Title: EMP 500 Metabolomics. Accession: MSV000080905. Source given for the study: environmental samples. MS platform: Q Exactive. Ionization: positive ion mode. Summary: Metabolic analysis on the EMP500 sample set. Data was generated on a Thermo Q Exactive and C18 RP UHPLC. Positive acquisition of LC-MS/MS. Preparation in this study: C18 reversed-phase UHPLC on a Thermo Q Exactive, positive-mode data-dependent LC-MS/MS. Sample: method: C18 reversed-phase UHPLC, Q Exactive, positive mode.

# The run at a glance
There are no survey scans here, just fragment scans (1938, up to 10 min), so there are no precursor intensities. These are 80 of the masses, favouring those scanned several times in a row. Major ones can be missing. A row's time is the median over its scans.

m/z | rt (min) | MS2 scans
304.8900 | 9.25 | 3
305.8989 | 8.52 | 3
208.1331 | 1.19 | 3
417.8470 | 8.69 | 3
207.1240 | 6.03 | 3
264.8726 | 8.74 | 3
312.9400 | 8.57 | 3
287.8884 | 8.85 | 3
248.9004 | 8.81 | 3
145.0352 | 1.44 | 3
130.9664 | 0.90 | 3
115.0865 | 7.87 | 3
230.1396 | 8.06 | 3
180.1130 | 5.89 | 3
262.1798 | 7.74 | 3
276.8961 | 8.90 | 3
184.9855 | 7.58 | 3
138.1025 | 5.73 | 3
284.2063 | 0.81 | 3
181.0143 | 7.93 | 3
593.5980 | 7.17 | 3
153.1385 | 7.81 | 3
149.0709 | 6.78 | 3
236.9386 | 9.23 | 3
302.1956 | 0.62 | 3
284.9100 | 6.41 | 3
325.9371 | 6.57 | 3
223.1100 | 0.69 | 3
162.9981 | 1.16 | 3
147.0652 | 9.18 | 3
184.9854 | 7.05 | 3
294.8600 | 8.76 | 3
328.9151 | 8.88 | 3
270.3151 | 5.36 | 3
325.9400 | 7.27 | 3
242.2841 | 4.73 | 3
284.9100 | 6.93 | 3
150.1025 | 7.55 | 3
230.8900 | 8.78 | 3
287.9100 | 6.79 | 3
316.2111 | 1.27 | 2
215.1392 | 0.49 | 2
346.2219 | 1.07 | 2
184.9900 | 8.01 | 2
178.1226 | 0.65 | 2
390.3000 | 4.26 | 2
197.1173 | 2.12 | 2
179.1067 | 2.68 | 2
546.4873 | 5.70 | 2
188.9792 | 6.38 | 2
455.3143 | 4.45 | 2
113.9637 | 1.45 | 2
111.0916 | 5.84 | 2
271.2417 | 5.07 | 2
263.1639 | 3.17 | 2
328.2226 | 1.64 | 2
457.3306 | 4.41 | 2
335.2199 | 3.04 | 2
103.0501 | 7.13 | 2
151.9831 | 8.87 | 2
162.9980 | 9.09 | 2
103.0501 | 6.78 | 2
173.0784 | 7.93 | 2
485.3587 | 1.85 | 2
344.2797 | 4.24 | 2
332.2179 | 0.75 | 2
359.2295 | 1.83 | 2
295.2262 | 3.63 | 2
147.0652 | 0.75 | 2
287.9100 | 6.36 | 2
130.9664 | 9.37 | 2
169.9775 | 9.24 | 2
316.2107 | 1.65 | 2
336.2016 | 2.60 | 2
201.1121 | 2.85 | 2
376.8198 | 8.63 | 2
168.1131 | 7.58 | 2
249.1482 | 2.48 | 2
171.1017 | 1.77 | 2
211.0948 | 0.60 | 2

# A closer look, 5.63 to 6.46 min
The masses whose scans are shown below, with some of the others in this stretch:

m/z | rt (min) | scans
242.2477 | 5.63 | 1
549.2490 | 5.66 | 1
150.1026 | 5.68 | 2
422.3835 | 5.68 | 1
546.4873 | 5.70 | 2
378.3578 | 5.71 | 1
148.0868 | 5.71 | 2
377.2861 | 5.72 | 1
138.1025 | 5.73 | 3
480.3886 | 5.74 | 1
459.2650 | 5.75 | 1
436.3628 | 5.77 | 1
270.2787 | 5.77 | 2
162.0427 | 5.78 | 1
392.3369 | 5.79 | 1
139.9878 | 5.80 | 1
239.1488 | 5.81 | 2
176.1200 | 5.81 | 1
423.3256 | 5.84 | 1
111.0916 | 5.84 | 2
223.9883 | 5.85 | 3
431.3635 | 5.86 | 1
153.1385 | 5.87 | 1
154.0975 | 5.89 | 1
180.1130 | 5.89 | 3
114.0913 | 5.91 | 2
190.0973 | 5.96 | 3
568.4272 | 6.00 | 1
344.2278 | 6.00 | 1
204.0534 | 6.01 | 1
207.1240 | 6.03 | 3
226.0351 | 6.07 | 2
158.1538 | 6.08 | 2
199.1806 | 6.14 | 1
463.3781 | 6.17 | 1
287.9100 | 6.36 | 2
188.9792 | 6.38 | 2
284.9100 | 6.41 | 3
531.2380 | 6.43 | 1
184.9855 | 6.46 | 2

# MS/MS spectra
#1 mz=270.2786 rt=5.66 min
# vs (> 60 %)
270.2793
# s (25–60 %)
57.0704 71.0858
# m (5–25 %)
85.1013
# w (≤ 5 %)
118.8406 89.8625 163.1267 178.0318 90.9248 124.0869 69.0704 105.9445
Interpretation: Composition C17H36NO+; not identified further. (p = 1.00).
Assigned peaks: 270.2793 C17H36NO+ (precursor) | 85.1013 C6H13+ | 71.0858 C5H11+ | 69.0704 C5H9+ | 57.0704 C4H9+

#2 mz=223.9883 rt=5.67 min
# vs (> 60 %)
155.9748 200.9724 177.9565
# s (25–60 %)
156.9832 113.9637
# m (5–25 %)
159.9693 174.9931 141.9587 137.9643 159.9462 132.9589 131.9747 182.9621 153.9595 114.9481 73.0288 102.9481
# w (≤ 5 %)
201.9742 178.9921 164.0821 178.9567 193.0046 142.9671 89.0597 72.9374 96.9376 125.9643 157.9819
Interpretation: Reads as inorganic or metal-containing ion. (p = 0.80)

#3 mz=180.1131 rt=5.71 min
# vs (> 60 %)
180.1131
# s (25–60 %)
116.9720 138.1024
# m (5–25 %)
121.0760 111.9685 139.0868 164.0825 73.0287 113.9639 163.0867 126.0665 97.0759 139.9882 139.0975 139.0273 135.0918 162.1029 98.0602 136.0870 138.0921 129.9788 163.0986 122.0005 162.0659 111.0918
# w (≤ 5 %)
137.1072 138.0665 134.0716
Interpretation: Ion formula probably C9H14N3O+. This scan alone may not settle the call. (p = 0.73).
Assigned peaks: 180.1131 C9H14N3O+ (precursor) | 164.0825 C8H10N3O+ | 163.0867 C9H11N2O+ | 162.1029 C9H12N3+ | 139.0868 C7H11N2O+ | 138.1024 C7H12N3+ | 138.0921 C8H12NO+ | 138.0665 C6H8N3O+ | 137.1072 C8H13N2+ | 136.0870 C7H10N3+ | 135.0918 C8H11N2+ | 134.0716 C7H8N3+ | 126.0665 C5H8N3O+ | 121.0760 C7H9N2+ | 111.0918 C6H11N2+ | 98.0602 C5H8NO+ | 97.0759 C5H9N2+

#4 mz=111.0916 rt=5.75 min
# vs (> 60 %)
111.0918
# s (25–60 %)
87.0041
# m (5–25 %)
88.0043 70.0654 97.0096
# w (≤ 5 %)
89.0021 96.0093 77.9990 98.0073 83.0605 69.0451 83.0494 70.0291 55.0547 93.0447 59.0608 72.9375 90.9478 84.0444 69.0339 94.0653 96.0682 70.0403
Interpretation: Composition C6H11N2+; not identified further. This scan alone may not settle the call.

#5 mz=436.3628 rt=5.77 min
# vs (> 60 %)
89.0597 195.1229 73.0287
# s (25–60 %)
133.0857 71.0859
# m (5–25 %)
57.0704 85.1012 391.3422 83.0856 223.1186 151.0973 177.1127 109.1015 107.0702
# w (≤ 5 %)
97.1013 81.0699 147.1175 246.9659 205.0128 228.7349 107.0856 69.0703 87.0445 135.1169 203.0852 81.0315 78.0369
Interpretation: C23H50NO6+; most likely C23H46O6 as [M+NH4]+. No structure assigned. (p = 0.90).
Possible structures for C23H46O6 [M+NH4]+ (probability): CCCCCCCCCCCCCCOCCOCCOCCOCCOC=O (in silico) 0.21 | something else 0.79
Assigned peaks: 391.3422 C22H47O5+ | 223.1186 C9H19O6+ | 195.1229 C8H19O5+ | 151.0973 C6H15O4+ | 147.1175 C11H15+ | 109.1015 C8H13+ | 107.0702 C4H11O3+ | 97.1013 C7H13+ | 85.1012 C6H13+ | 83.0856 C6H11+ | 81.0699 C6H9+ | 73.0287 C3H5O2+ | 71.0859 C5H11+ | 57.0704 C4H9+

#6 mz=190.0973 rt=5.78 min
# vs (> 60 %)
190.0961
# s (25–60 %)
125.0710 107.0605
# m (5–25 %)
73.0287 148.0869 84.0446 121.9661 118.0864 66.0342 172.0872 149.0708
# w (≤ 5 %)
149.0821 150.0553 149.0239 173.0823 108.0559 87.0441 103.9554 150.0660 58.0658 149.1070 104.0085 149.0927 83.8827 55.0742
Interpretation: Neutral losses: H2O to 172.0872, C2H2O to 148.0869. Low-mass fragments fit 148.0869 C8H10N3+, 107.0605 C6H7N2+, 84.0446 C4H6NO+, 66.0342 C4H4N+. Often a marker: 84.0446 (glutamate or glutamine fragment); isomers are possible.

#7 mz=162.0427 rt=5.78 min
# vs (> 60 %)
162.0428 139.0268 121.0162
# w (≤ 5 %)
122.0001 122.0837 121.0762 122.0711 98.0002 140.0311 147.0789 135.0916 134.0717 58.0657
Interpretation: Probably not a sample metabolite as such: calcium adduct ion, CaC2H10N4O2+. (p = 0.67)

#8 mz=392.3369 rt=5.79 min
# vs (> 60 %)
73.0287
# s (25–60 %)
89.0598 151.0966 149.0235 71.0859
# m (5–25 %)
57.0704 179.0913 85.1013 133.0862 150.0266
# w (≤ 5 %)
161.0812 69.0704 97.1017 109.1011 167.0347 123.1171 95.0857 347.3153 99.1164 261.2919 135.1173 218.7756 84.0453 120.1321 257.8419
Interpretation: C21H46NO5+; most likely C21H42O5 as [M+NH4]+. No structure assigned. (p = 0.78).
Possible structures for C21H42O5 [M+NH4]+ (probability): CCCCCCCCCCCCCCOCCOCCOCCOC=O (in silico) 0.19 | something else 0.81
Assigned peaks: 179.0913 C7H15O5+ | 151.0966 C6H15O4+ | 85.1013 C6H13+ | 73.0287 C3H5O2+ | 71.0859 C5H11+ | 57.0704 C4H9+

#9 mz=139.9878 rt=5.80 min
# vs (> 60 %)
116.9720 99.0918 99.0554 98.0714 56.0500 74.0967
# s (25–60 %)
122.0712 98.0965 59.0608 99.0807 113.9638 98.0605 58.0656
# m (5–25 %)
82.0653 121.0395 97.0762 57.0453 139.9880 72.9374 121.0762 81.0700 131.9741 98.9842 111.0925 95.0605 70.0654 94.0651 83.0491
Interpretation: Not annotated.

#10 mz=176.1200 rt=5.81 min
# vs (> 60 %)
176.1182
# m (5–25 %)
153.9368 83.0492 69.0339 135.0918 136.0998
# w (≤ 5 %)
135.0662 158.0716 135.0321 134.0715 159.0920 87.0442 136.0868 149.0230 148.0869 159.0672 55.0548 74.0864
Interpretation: Low-mass fragments fit 159.0920 C10H11N2+, 148.0869 C8H10N3+, 136.0868 C7H10N3+, 135.0918 C8H11N2+, 134.0715 C7H8N3+, 55.0548 C4H7+. Often a marker: 159.0920 (tryptophan immonium); isomers are possible.

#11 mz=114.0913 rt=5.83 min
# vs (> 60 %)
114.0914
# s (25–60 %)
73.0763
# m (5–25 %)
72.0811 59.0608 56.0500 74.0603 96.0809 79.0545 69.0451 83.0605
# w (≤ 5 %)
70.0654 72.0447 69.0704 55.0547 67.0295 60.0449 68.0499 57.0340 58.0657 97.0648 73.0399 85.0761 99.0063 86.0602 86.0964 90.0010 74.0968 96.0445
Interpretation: C6H12NO+; most likely C6H11NO as [M+H]+. No structure assigned.

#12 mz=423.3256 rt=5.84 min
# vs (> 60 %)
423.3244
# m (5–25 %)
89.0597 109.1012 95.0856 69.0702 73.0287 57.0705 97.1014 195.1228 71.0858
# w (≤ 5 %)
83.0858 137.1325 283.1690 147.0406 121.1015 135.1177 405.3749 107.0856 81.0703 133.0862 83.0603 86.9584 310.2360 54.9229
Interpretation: Ion formula probably C29H43O2+. (p = 0.67).
Possible structures for C29H42O2 [M+H]+ (probability): CCCCCCCCCC(C)CCCC(C)=CCC1=C(C)C(=O)c2ccccc2C1=O 0.16 | CC(=CCC1=C(C)C(=O)c2ccccc2C1=O)CCCCCCCCCCCC(C)C 0.04 | something else 0.80
Assigned peaks: 423.3244 C29H43O2+ (precursor) | 283.1690 C19H23O2+ | 137.1325 C10H17+ | 135.1177 C10H15+ | 121.1015 C9H13+ | 109.1012 C8H13+ | 107.0856 C8H11+ | 97.1014 C7H13+ | 95.0856 C7H11+ | 83.0858 C6H11+ | 81.0703 C6H9+ | 73.0287 C3H5O2+ | 71.0858 C5H11+ | 69.0702 C5H9+ | 57.0705 C4H9+

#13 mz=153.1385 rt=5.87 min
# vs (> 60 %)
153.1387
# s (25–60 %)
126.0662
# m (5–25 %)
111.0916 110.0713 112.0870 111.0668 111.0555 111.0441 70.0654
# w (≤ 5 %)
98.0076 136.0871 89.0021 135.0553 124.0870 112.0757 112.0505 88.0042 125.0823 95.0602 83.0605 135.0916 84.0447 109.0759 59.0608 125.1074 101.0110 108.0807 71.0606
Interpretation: Ion formula probably C9H17N2+. This scan alone may not settle the call.

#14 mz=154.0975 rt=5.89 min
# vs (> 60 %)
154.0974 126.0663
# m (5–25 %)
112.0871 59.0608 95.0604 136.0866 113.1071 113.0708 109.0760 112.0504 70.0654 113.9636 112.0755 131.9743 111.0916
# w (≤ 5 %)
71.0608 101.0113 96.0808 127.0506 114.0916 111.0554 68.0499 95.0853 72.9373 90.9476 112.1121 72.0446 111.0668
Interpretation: C7H12N3O+; most likely C7H11N3O as [M+H]+. No structure assigned. (p = 0.86).
Possible structures for C7H11N3O [M+H]+ (probability): N-Acetylhistamine, CC(=O)NCCc1c[nH]cn1 0.23 | something else 0.77
Assigned peaks: 154.0974 C7H12N3O+ (precursor) | 136.0866 C7H10N3+ | 126.0663 C5H8N3O+ | 114.0916 C6H12NO+ | 113.0708 C5H9N2O+ | 112.0871 C5H10N3+ | 112.0755 C6H10NO+ | 112.0504 C4H6N3O+ | 111.0916 C6H11N2+ | 111.0554 C5H7N2O+ | 109.0760 C6H9N2+ | 96.0808 C6H10N+ | 95.0604 C5H7N2+ | 71.0608 C3H7N2+ | 70.0654 C4H8N+ | 59.0608 C2H7N2+

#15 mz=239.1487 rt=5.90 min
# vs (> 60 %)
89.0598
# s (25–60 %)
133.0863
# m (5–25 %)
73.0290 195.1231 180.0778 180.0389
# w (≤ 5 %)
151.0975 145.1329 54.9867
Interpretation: [M+H]+ of C10H22O6, probably pentaethylene glycol, OCCOCCOCCOCCOCCO. (p = 0.86).
Possible structures for C10H22O6 [M+H]+ (probability): pentaethylene glycol, OCCOCCOCCOCCOCCO 0.86 | something else 0.14
Assigned peaks: 195.1231 C8H19O5+ | 151.0975 C6H15O4+ (*OCCOCCOCCO) | 133.0863 C6H13O3+ (*CCOCCOCCO) | 89.0598 C4H9O2+ (*CCOCCO) | 73.0290 C3H5O2+

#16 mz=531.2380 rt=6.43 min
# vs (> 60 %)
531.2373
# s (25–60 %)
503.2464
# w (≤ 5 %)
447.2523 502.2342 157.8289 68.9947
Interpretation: Ranked ion formulas (unconfirmed): C27H40NaO7S+, score 0.27.

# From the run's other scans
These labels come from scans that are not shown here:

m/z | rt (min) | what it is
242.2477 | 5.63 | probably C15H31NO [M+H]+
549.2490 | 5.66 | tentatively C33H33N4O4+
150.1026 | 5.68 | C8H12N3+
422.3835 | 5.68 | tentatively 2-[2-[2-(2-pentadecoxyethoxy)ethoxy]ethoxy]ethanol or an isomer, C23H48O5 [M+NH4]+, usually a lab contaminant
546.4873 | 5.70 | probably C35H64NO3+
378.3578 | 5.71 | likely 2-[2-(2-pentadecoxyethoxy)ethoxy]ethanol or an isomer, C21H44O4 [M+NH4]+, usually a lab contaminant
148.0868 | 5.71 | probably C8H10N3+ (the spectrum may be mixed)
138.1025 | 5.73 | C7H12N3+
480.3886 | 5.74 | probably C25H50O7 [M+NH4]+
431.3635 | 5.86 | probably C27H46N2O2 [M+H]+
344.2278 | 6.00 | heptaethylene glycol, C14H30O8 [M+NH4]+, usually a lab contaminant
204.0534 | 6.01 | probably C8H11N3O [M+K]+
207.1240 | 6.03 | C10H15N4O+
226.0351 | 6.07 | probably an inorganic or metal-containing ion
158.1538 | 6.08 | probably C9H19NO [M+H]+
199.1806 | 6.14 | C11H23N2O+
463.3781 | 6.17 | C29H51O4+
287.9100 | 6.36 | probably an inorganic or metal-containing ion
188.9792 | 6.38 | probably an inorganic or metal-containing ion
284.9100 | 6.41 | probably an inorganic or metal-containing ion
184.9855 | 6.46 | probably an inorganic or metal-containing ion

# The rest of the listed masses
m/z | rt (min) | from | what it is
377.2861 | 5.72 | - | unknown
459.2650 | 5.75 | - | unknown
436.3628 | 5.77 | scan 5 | probably C23H46O6 [M+NH4]+
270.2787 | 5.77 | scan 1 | C17H36NO+
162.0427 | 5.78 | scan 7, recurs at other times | probably a calcium adduct ion (perhaps background, or a peak's tail)
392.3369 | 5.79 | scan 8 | probably C21H42O5 [M+NH4]+
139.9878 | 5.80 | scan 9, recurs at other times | unknown (perhaps background, or a peak's tail)
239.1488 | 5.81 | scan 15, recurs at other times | likely pentaethylene glycol, C10H22O6 [M+H]+, usually a lab contaminant (perhaps background, or a peak's tail)
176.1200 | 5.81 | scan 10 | unknown
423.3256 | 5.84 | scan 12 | tentatively C29H43O2+
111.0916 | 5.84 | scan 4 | probably C6H11N2+
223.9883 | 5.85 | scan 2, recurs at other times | probably an inorganic or metal-containing ion (perhaps background, or a peak's tail)
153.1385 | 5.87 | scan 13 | tentatively C9H17N2+
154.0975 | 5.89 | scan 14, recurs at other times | probably C7H11N3O [M+H]+ (perhaps background, or a peak's tail)
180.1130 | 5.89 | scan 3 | tentatively C9H14N3O+
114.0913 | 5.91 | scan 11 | probably C6H11NO [M+H]+
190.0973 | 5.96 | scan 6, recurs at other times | unknown (perhaps background, or a peak's tail)
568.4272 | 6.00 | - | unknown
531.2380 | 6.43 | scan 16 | unknown